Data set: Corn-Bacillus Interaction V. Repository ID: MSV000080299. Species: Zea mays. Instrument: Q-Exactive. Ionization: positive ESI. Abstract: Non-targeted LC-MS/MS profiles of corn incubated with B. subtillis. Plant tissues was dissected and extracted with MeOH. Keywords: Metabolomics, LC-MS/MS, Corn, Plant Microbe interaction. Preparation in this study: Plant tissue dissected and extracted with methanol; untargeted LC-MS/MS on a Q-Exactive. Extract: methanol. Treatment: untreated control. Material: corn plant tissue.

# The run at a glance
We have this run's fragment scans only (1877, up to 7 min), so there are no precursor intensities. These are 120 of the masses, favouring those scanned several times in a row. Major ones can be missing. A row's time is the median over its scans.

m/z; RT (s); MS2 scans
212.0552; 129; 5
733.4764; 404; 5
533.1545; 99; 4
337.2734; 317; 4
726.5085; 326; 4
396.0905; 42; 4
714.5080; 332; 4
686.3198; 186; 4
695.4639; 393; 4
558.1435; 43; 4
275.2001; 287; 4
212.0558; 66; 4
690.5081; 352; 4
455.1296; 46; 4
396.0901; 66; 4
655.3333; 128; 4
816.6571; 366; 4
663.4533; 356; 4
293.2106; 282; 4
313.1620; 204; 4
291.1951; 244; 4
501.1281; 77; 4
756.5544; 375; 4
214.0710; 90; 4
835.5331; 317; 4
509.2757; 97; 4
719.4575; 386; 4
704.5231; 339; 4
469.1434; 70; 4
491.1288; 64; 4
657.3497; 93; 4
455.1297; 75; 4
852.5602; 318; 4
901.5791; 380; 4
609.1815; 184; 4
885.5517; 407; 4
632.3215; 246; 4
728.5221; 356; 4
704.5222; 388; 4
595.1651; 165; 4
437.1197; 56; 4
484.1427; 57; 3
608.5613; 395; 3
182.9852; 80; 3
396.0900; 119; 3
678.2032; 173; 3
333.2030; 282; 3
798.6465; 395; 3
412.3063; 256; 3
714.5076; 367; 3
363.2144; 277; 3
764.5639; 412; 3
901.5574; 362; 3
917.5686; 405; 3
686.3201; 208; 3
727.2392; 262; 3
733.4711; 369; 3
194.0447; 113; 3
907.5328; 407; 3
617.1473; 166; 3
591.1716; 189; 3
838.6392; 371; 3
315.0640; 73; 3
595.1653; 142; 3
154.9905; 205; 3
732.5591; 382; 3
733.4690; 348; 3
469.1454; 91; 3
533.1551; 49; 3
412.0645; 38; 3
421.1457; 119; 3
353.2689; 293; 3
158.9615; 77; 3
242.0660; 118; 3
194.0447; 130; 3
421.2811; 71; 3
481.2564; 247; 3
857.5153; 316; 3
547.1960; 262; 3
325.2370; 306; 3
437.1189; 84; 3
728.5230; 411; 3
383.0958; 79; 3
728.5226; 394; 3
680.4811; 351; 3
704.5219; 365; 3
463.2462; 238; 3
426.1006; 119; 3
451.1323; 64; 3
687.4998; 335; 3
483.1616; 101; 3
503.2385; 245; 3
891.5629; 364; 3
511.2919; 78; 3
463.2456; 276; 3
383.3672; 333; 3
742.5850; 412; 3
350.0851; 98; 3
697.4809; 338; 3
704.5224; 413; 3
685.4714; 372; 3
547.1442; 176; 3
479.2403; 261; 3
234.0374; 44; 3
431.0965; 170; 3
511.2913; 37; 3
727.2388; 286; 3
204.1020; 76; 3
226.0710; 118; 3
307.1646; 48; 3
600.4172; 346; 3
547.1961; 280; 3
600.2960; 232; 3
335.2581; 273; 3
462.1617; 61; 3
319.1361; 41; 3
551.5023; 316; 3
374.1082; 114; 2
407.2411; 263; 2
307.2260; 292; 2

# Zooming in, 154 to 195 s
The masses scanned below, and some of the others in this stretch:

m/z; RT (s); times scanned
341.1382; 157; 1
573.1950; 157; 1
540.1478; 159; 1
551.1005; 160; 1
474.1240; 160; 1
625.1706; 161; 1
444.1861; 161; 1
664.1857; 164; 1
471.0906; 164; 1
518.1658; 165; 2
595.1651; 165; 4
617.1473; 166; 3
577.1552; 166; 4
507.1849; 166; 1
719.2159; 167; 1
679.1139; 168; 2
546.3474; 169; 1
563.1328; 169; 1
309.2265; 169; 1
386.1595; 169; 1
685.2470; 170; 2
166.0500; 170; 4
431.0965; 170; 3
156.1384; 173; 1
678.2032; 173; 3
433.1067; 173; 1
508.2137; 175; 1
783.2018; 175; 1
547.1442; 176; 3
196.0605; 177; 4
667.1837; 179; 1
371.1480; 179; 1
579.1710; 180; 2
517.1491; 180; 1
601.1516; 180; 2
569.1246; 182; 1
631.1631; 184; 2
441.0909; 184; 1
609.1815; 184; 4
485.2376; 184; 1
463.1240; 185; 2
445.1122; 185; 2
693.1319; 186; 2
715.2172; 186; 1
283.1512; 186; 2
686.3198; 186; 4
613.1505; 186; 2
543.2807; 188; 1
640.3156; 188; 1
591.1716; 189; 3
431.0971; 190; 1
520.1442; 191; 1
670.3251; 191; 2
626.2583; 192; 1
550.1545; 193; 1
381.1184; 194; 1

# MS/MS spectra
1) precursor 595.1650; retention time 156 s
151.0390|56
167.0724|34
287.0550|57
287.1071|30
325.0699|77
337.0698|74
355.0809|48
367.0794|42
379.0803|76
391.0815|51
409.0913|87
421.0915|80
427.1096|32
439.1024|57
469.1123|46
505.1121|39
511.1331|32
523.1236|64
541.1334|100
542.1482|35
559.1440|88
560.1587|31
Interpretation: Composition C27H31O15+; not identified further. Estimated probability 1.00.
Peaks: 559.1440 C27H27O13+ (loss of 2 H2O); 541.1334 C27H25O12+ (loss of 3 H2O); 523.1236 C27H23O11+; 505.1121 C27H21O10+; 469.1123 C24H21O10+; 427.1096 C15H23O14+ (loss of C12H8O); 367.0794 C20H15O7+; 355.0809 C19H15O7+; 337.0698 C19H13O6+; 325.0699 C18H13O6+; 287.1071 C20H15O2+; 287.0550 C15H11O6+; 151.0390 C8H7O3+

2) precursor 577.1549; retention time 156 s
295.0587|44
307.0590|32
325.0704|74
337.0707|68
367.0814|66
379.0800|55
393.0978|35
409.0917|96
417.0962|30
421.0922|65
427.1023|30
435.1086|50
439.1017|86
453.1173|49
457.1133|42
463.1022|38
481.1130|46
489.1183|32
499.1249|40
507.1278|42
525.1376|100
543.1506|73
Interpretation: C27H29O14+; most likely C27H28O14 as [M+H]+. No structure assigned. Estimated probability 0.71.
Structure candidates for C27H30O15 [M+H-H2O]+, most likely first: Vicenin 2, O=c1cc(-c2ccc(O)cc2)oc2c(C3OC(CO)C(O)C(O)C3O)c(O)c(C3OC(CO)C(O)C(O)C3O)c(O)c12: 0.10; O=c1c(-c2ccc(O)cc2)coc2c(C3OC(CO)C(O)C(O)C3O)c(O)c(C3OC(CO)C(O)C(O)C3O)c(O)c12: 0.05; something else: 0.85
Peaks: 499.1249 C25H23O11+ (loss of C2H6O3); 481.1130 C25H21O10+; 463.1022 C25H19O9+; 457.1133 C23H21O10+ (loss of C4H8O4); 453.1173 C24H21O9+ (loss of C3H8O5); 439.1017 C23H19O9+ (loss of C4H10O5); 435.1086 C24H19O8+; 427.1023 C22H19O9+ (loss of C5H10O5); 417.0962 C24H17O7+; 409.0917 C22H17O8+ (loss of C5H12O6); 393.0978 C22H17O7+ (loss of C5H12O7); 379.0800 C21H15O7+ (loss of C6H14O7); 367.0814 C20H15O7+; 337.0707 C19H13O6+; 325.0704 C18H13O6+; 307.0590 C18H11O5+; 295.0587 C17H11O5+

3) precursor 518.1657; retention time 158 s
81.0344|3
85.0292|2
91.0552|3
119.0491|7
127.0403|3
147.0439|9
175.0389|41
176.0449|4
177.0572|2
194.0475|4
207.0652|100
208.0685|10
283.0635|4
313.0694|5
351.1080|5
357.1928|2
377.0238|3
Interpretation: Composition C25H28NO11+; not identified further. Estimated probability 0.97. Likely class: Organooxygen compounds.
Peaks: 351.1080 C17H19O8+ (loss of C8H9NO3); 313.0694 C17H13O6+; 207.0652 C11H11O4+; 175.0389 C10H7O3+; 147.0439 C9H7O2+; 119.0491 C8H7O+

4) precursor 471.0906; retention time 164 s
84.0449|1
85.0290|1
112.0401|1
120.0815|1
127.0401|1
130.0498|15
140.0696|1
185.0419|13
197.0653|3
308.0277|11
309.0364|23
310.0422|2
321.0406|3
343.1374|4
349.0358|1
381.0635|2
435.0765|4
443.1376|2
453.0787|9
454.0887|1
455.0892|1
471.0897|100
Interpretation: Tentatively Kaempferol-3-O-glucoside, O=c1c(OC2OC(CO)C(O)C(O)C2O)c(-c2ccc(O)cc2)oc2cc(O)cc(O)c12 or a related isomer (C21H20O11, [M+Na]+). Estimated probability 0.68. Likely class: Flavonoids.
Peaks: 471.0897 C21H20NaO11+ (precursor); 453.0787 C21H18NaO10+ (loss of H2O); 309.0364 C15H10NaO6+ (loss of C6H10O5); 308.0277 C15H9NaO6+•; 197.0653 C6H13O7+; 185.0419 C6H10NaO5+; 85.0290 C4H5O2+

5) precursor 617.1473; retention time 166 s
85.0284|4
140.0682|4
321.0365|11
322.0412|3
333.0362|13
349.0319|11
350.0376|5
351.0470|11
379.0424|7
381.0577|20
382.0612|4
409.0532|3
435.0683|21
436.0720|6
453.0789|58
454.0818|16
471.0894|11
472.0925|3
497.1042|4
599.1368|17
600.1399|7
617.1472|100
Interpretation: [M+Na]+ of C27H30O15; probably 2''-O-rhamnosylisoorietin, CC1OC(OC2C(c3c(O)cc4oc(-c5ccc(O)c(O)c5)cc(=O)c4c3O)OC(CO)C(O)C2O)C(O)C(O)C1O or a near isomer. Estimated probability 0.85.
Structure candidates for C27H30O15 [M+Na]+, most likely first: 2''-O-rhamnosylisoorietin, CC1OC(OC2C(c3c(O)cc4oc(-c5ccc(O)c(O)c5)cc(=O)c4c3O)OC(CO)C(O)C2O)C(O)C(O)C1O: 0.33; Orientin 2''-O-rhamnoside, CC1OC(OC2C(c3c(O)cc(O)c4c(=O)cc(-c5ccc(O)c(O)c5)oc34)OC(CO)C(O)C2O)C(O)C(O)C1O: 0.04; something else: 0.63
Peaks: 617.1472 C27H30NaO15+ (precursor); 599.1368 C27H28NaO14+ (loss of H2O); 497.1042 C23H22NaO11+ (loss of C4H8O4); 471.0894 C21H20NaO11+ (loss of C6H10O4); 453.0789 C21H18NaO10+ (loss of C6H12O5); 435.0683 C21H16NaO9+ (loss of C6H14O6); 409.0532 C19H14NaO9+; 381.0577 C18H14NaO8+; 379.0424 C18H12NaO8+; 351.0470 C17H12NaO7+; 349.0319 C17H10NaO7+; 333.0362 C17H10NaO6+; 321.0365 C16H10NaO6+; 85.0284 C4H5O2+

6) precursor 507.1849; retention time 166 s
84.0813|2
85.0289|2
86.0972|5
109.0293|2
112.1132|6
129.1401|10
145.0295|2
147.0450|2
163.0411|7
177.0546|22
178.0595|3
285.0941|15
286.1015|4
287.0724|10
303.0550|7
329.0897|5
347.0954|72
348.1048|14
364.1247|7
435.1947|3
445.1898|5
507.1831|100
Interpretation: Ion formula probably C23H32NaO11+. Estimated probability 0.51.
Peaks: 507.1831 C23H32NaO11+ (precursor); 348.1048 C14H20O10+•; 287.0724 C10H16NaO8+; 285.0941 C11H18NaO7+; 177.0546 C10H9O3+

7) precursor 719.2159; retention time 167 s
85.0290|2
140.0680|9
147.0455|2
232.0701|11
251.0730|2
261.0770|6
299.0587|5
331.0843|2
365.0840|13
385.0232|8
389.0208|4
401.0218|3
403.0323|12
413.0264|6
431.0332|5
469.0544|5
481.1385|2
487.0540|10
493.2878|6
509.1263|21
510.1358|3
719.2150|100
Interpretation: C32H40NaO17+; most likely C32H40O17 as [M+Na]+. No structure assigned. This scan alone may not settle the call. Estimated probability 0.87.
Peaks: 719.2150 C32H40NaO17+ (precursor); 481.1385 C15H29O17+; 401.0218 C11H13O16+; 365.0840 C15H18NaO9+; 299.0587 C7H16NaO11+; 261.0770 C14H13O5+; 251.0730 C7H16NaO8+; 232.0701 C11H13NaO4+•; 85.0290 C4H5O2+

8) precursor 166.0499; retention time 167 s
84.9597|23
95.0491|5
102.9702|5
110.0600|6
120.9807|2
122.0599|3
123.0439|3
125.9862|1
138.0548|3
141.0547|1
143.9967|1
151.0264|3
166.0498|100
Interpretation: Probably not a sample metabolite as such: calcium adduct ion, CaC2H12N3O3+. Estimated probability 0.59.

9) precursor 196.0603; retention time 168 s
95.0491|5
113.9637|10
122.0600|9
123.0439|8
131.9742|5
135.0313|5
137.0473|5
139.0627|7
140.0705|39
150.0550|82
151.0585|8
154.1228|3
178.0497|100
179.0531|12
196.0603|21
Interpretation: C9H10NO4+; most likely C9H9NO4 as [M+H]+. No structure assigned. Estimated probability 0.98.
Structure candidates for C9H9NO4 [M+H]+, most likely first: 2-Hydroxy-7-methoxy-2H-1,4-benzoxazin-3(4H)-one, COc1ccc2c(c1)OC(O)C(=O)N2: 0.42; something else: 0.58
Peaks: 196.0603 C9H10NO4+ (precursor); 178.0497 C9H8NO3+ (loss of H2O); 150.0550 C8H8NO2+ (loss of CH2O2); 140.0705 C7H10NO2+ (loss of C2O2); 123.0439 C7H7O2+ (loss of C2H3NO2); 122.0600 C7H8NO+ (loss of C2H2O3); 95.0491 C6H7O+ (loss of C3H3NO3)

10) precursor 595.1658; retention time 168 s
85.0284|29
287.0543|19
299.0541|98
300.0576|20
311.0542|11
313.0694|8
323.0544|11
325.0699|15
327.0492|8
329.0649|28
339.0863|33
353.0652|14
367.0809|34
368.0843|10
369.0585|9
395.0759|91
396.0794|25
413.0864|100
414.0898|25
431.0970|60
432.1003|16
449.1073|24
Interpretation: Elutes with scan 5, and the two masses fit one molecule, C27H30O15, as [M+Na]+ there and [M+H]+ here. That would make the ion C27H31O15+.
Peaks: 449.1073 C21H21O11+ (loss of C6H10O4); 431.0970 C21H19O10+ (loss of C6H12O5); 413.0864 C21H17O9+ (loss of C6H14O6); 369.0585 C19H13O8+; 367.0809 C20H15O7+; 353.0652 C19H13O7+; 339.0863 C19H15O6+; 329.0649 C17H13O7+; 327.0492 C17H11O7+; 325.0699 C18H13O6+; 323.0544 C18H11O6+; 313.0694 C17H13O6+; 311.0542 C17H11O6+; 299.0541 C16H11O6+; 287.0543 C15H11O6+; 85.0284 C4H5O2+

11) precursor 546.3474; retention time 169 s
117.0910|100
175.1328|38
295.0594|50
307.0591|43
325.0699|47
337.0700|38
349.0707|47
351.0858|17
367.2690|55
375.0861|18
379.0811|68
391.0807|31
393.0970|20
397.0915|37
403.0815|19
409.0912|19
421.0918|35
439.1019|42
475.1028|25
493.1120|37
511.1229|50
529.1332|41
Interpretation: Ion formula probably C24H52NO12+. Much of the strong signal is not assigned to this ion.

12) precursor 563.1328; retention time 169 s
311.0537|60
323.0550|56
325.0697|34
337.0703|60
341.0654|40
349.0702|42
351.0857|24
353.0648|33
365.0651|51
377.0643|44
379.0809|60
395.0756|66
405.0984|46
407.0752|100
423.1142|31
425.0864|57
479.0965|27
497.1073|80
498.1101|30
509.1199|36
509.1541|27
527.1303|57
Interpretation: Ranked ion formulas (unconfirmed): C25H27N2O11S+, score 0.26.

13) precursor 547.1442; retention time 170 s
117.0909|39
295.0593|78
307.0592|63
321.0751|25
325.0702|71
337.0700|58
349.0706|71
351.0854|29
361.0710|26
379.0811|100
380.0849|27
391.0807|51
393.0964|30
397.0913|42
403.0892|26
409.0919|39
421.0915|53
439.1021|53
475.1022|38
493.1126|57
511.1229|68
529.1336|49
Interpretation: Composition C26H27O13+; not identified further. Estimated probability 0.99. Likely class: Flavonoids.
Peaks: 529.1336 C26H25O12+ (loss of H2O); 511.1229 C26H23O11+ (loss of 2 H2O); 493.1126 C26H21O10+ (loss of 3 H2O); 475.1022 C26H19O9+; 439.1021 C23H19O9+ (loss of C3H8O4); 421.0915 C23H17O8+; 409.0919 C22H17O8+ (loss of C4H10O5); 403.0892 C16H19O12+ (loss of C10H8O); 397.0913 C21H17O8+ (loss of C5H10O5); 393.0964 C22H17O7+ (loss of C4H10O6); 379.0811 C21H15O7+ (loss of C5H12O6); 351.0854 C20H15O6+ (loss of C6H12O7); 349.0706 C20H13O6+ (loss of C6H14O7); 337.0700 C19H13O6+; 325.0702 C18H13O6+; 321.0751 C19H13O5+; 307.0592 C18H11O5+; 295.0593 C17H11O5+; 117.0909 C6H13O2+

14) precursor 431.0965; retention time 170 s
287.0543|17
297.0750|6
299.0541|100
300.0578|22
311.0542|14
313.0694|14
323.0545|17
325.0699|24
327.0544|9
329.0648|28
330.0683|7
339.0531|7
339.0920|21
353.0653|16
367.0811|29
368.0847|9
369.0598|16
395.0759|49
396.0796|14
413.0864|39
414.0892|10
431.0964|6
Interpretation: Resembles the [M+H-H2O]+ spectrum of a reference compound (O=C1c2c(O)cc(O)cc2OC(c2ccc(O)c(OC3OC(CO)C(O)C(O)C3O)c2)C1O, m/z 449.1078); the precursor differs by -H2O. Ion formula C21H19O10+. The link is tentative.
Peaks: 431.0964 C21H19O10+ (precursor); 413.0864 C21H17O9+ (loss of H2O); 395.0759 C21H15O8+ (loss of 2 H2O); 367.0811 C20H15O7+ (loss of CH2O2 + H2O); 353.0653 C19H13O7+ (loss of C2H6O3); 329.0648 C17H13O7+ (loss of C4H6O3); 325.0699 C18H13O6+ (loss of C3H6O4); 313.0694 C17H13O6+ (loss of C4H6O4); 311.0542 C17H11O6+ (loss of C4H8O4); 299.0541 C16H11O6+ (loss of C5H8O4); 297.0750 C17H13O5+ (loss of C4H6O5); 287.0543 C15H11O6+ (loss of C6H8O4)

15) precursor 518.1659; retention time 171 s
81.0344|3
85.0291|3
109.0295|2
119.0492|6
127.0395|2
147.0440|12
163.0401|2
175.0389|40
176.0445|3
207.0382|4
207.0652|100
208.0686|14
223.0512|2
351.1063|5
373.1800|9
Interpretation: Composition C25H28NO11+; not identified further. Estimated probability 0.97. Likely class: Organooxygen compounds.
Peaks: 351.1063 C17H19O8+ (loss of C8H9NO3); 207.0652 C11H11O4+; 175.0389 C10H7O3+; 147.0440 C9H7O2+; 119.0492 C8H7O+

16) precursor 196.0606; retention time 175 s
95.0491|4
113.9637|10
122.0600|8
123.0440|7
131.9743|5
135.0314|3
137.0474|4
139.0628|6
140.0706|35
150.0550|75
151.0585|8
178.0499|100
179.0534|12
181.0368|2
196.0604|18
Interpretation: Composition C9H10NO4+; not identified further. Estimated probability 1.00.
Peaks: 196.0604 C9H10NO4+ (precursor); 178.0499 C9H8NO3+ (loss of H2O); 150.0550 C8H8NO2+ (loss of CH2O2); 140.0706 C7H10NO2+ (loss of C2O2); 123.0440 C7H7O2+ (loss of C2H3NO2); 122.0600 C7H8NO+ (loss of C2H2O3); 95.0491 C6H7O+ (loss of C3H3NO3)

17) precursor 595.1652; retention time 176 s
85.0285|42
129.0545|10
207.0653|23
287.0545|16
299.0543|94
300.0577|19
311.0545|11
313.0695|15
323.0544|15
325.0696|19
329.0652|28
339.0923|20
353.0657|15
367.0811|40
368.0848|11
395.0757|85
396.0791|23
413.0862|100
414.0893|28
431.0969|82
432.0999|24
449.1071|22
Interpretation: Elutes with scan 5, and together they fit one molecule, C27H30O15, as [M+Na]+ there and [M+H]+ here. That would make the ion C27H31O15+.
Peaks: 449.1071 C21H21O11+ (loss of C6H10O4); 431.0969 C21H19O10+ (loss of C6H12O5); 413.0862 C21H17O9+ (loss of C6H14O6); 367.0811 C20H15O7+; 353.0657 C19H13O7+; 339.0923 C12H19O11+; 329.0652 C17H13O7+; 325.0696 C18H13O6+; 323.0544 C18H11O6+; 313.0695 C17H13O6+; 311.0545 C17H11O6+; 299.0543 C16H11O6+; 287.0545 C15H11O6+; 207.0653 C11H11O4+; 129.0545 C6H9O3+; 85.0285 C4H5O2+

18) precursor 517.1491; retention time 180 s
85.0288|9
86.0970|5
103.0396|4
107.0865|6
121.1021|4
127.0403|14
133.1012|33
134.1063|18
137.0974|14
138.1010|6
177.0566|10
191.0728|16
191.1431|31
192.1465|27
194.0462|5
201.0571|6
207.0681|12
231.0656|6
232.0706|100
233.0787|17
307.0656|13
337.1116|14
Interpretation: Low-mass fragments fit 133.1012 C10H13+, 85.0288 C4H5O2+.

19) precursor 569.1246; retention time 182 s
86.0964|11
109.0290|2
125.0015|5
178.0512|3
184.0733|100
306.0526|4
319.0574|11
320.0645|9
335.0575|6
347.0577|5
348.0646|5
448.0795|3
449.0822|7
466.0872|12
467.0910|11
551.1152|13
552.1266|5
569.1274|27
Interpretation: Level 4: C21H20F3N8O6P | [M+H]+.
Peaks: 569.1274 C21H21F3N8O6P+ (precursor); 551.1152 C21H19F3N8O5P+ (loss of H2O); 86.0964 C5H12N+

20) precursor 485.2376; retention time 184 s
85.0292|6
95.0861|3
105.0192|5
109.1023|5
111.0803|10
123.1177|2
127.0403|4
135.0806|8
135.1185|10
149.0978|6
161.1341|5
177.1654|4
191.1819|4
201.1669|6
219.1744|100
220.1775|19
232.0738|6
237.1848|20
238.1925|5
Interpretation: Composition C24H37O10+; not identified further. Estimated probability 0.98. Likely class: Prenol lipids.
Peaks: 237.1848 C15H25O2+; 219.1744 C15H23O+; 135.0806 C9H11O+; 111.0803 C7H11O+; 105.0192 C3H5O4+; 85.0292 C4H5O2+

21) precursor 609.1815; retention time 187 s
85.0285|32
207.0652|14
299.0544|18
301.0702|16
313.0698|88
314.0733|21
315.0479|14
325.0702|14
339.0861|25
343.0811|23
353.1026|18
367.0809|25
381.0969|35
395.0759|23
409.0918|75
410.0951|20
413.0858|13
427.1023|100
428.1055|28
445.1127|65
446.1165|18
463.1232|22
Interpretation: C28H33O15+; most likely C28H32O15 as [M+H]+. No structure assigned. Estimated probability 0.99.
Peaks: 463.1232 C22H23O11+ (loss of C6H10O4); 445.1127 C22H21O10+ (loss of C6H12O5); 427.1023 C22H19O9+ (loss of C6H14O6); 413.0858 C21H17O9+ (loss of C7H16O6); 381.0969 C21H17O7+; 367.0809 C20H15O7+; 353.1026 C20H17O6+; 343.0811 C18H15O7+; 339.0861 C19H15O6+; 325.0702 C18H13O6+; 313.0698 C17H13O6+; 301.0702 C16H13O6+; 299.0544 C16H11O6+; 207.0652 C11H11O4+; 85.0285 C4H5O2+

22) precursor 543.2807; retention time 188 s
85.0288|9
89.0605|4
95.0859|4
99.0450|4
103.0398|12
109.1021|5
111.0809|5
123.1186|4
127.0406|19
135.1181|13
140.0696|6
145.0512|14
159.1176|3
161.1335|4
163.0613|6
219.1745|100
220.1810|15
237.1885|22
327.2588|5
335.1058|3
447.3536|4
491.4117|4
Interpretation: Neutral losses: C12H20O10 to 219.1745. Low-mass fragments fit 103.0398 C4H7O3+, 85.0288 C4H5O2+.

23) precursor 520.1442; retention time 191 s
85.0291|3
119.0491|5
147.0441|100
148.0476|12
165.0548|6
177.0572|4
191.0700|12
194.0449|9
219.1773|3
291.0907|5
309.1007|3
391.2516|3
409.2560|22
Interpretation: Composition C24H26NO12+; not identified further. Estimated probability 0.93.
Peaks: 194.0449 C9H8NO4+; 191.0700 C11H11O3+; 165.0548 C9H9O3+; 147.0441 C9H7O2+; 119.0491 C8H7O+

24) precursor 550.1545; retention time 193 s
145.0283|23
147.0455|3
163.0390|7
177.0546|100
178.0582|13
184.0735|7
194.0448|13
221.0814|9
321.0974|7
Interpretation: C25H28NO13+; most likely C25H27NO13 as [M+H]+. No structure assigned. Estimated probability 0.91. Likely class: Cinnamic acids and derivatives.
Peaks: 321.0974 C16H17O7+; 221.0814 C12H13O4+; 194.0448 C9H8NO4+; 177.0546 C10H9O3+; 163.0390 C9H7O3+; 145.0283 C9H5O2+

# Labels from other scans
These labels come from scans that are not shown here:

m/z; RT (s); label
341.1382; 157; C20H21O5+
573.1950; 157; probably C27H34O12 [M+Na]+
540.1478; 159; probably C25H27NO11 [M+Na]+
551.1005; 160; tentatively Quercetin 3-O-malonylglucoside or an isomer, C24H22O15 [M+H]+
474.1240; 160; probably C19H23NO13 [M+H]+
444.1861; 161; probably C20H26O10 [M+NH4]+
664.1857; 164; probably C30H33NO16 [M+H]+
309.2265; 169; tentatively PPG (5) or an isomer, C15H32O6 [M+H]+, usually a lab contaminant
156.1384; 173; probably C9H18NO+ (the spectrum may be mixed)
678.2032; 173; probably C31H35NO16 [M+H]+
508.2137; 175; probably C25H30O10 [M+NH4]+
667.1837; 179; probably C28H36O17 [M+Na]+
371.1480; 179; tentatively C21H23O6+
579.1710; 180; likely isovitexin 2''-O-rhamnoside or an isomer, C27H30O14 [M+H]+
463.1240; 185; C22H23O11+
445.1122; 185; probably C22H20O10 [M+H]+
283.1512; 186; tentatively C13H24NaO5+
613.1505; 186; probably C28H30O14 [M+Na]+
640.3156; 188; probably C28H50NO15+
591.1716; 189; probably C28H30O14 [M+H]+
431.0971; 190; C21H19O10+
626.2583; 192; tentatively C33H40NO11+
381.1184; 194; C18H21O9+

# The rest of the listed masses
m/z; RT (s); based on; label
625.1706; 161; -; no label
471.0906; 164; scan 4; tentatively Kaempferol-3-O-glucoside or an isomer, C21H20O11 [M+Na]+
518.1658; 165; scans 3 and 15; C25H28NO11+
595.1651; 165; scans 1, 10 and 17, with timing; probably [M+H]+ of the molecule that gives 617.1473 (likely 2''-O-rhamnosylisoorietin or an isomer)
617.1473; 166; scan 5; likely 2''-O-rhamnosylisoorietin or an isomer, C27H30O15 [M+Na]+
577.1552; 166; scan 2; probably C27H28O14 [M+H]+
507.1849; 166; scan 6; tentatively C23H32NaO11+
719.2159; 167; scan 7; probably C32H40O17 [M+Na]+
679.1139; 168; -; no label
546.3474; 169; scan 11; tentatively C24H52NO12+ (the spectrum may be mixed)
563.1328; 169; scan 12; no label
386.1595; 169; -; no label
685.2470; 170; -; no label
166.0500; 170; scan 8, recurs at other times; probably a calcium adduct ion (perhaps background, or a peak's tail)
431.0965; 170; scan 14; C21H19O10+
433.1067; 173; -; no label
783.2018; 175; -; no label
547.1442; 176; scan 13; C26H27O13+
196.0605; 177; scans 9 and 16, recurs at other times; probably C9H9NO4 [M+H]+ (perhaps background, or a peak's tail)
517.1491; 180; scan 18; no label
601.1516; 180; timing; probably [M+Na]+ of the molecule that gives 579.1710 (likely isovitexin 2''-O-rhamnoside or an isomer)
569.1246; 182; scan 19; probably C21H20F3N8O6P [M+H]+
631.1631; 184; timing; probably [M+Na]+ of the molecule that gives 609.1815 (C28H32O15)
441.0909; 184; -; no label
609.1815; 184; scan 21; probably C28H32O15 [M+H]+
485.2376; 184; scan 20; C24H37O10+
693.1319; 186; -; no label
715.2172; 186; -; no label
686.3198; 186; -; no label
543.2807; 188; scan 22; no label
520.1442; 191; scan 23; C24H26NO12+
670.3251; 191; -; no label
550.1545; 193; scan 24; probably C25H27NO13 [M+H]+

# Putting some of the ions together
- At 166 s, 2 masses probably come from one molecule, likely 2''-O-rhamnosylisoorietin or an isomer (C27H30O15): 617.1473 [M+Na]+ and 595.1651 [M+H]+.
- At 180 s, 2 masses probably come from one molecule, likely isovitexin 2''-O-rhamnoside or an isomer (C27H30O14): 579.1710 [M+H]+ and 601.1516 [M+Na]+.
- At 184 s, 2 masses probably come from one molecule, C28H32O15: 609.1815 [M+H]+ and 631.1631 [M+Na]+.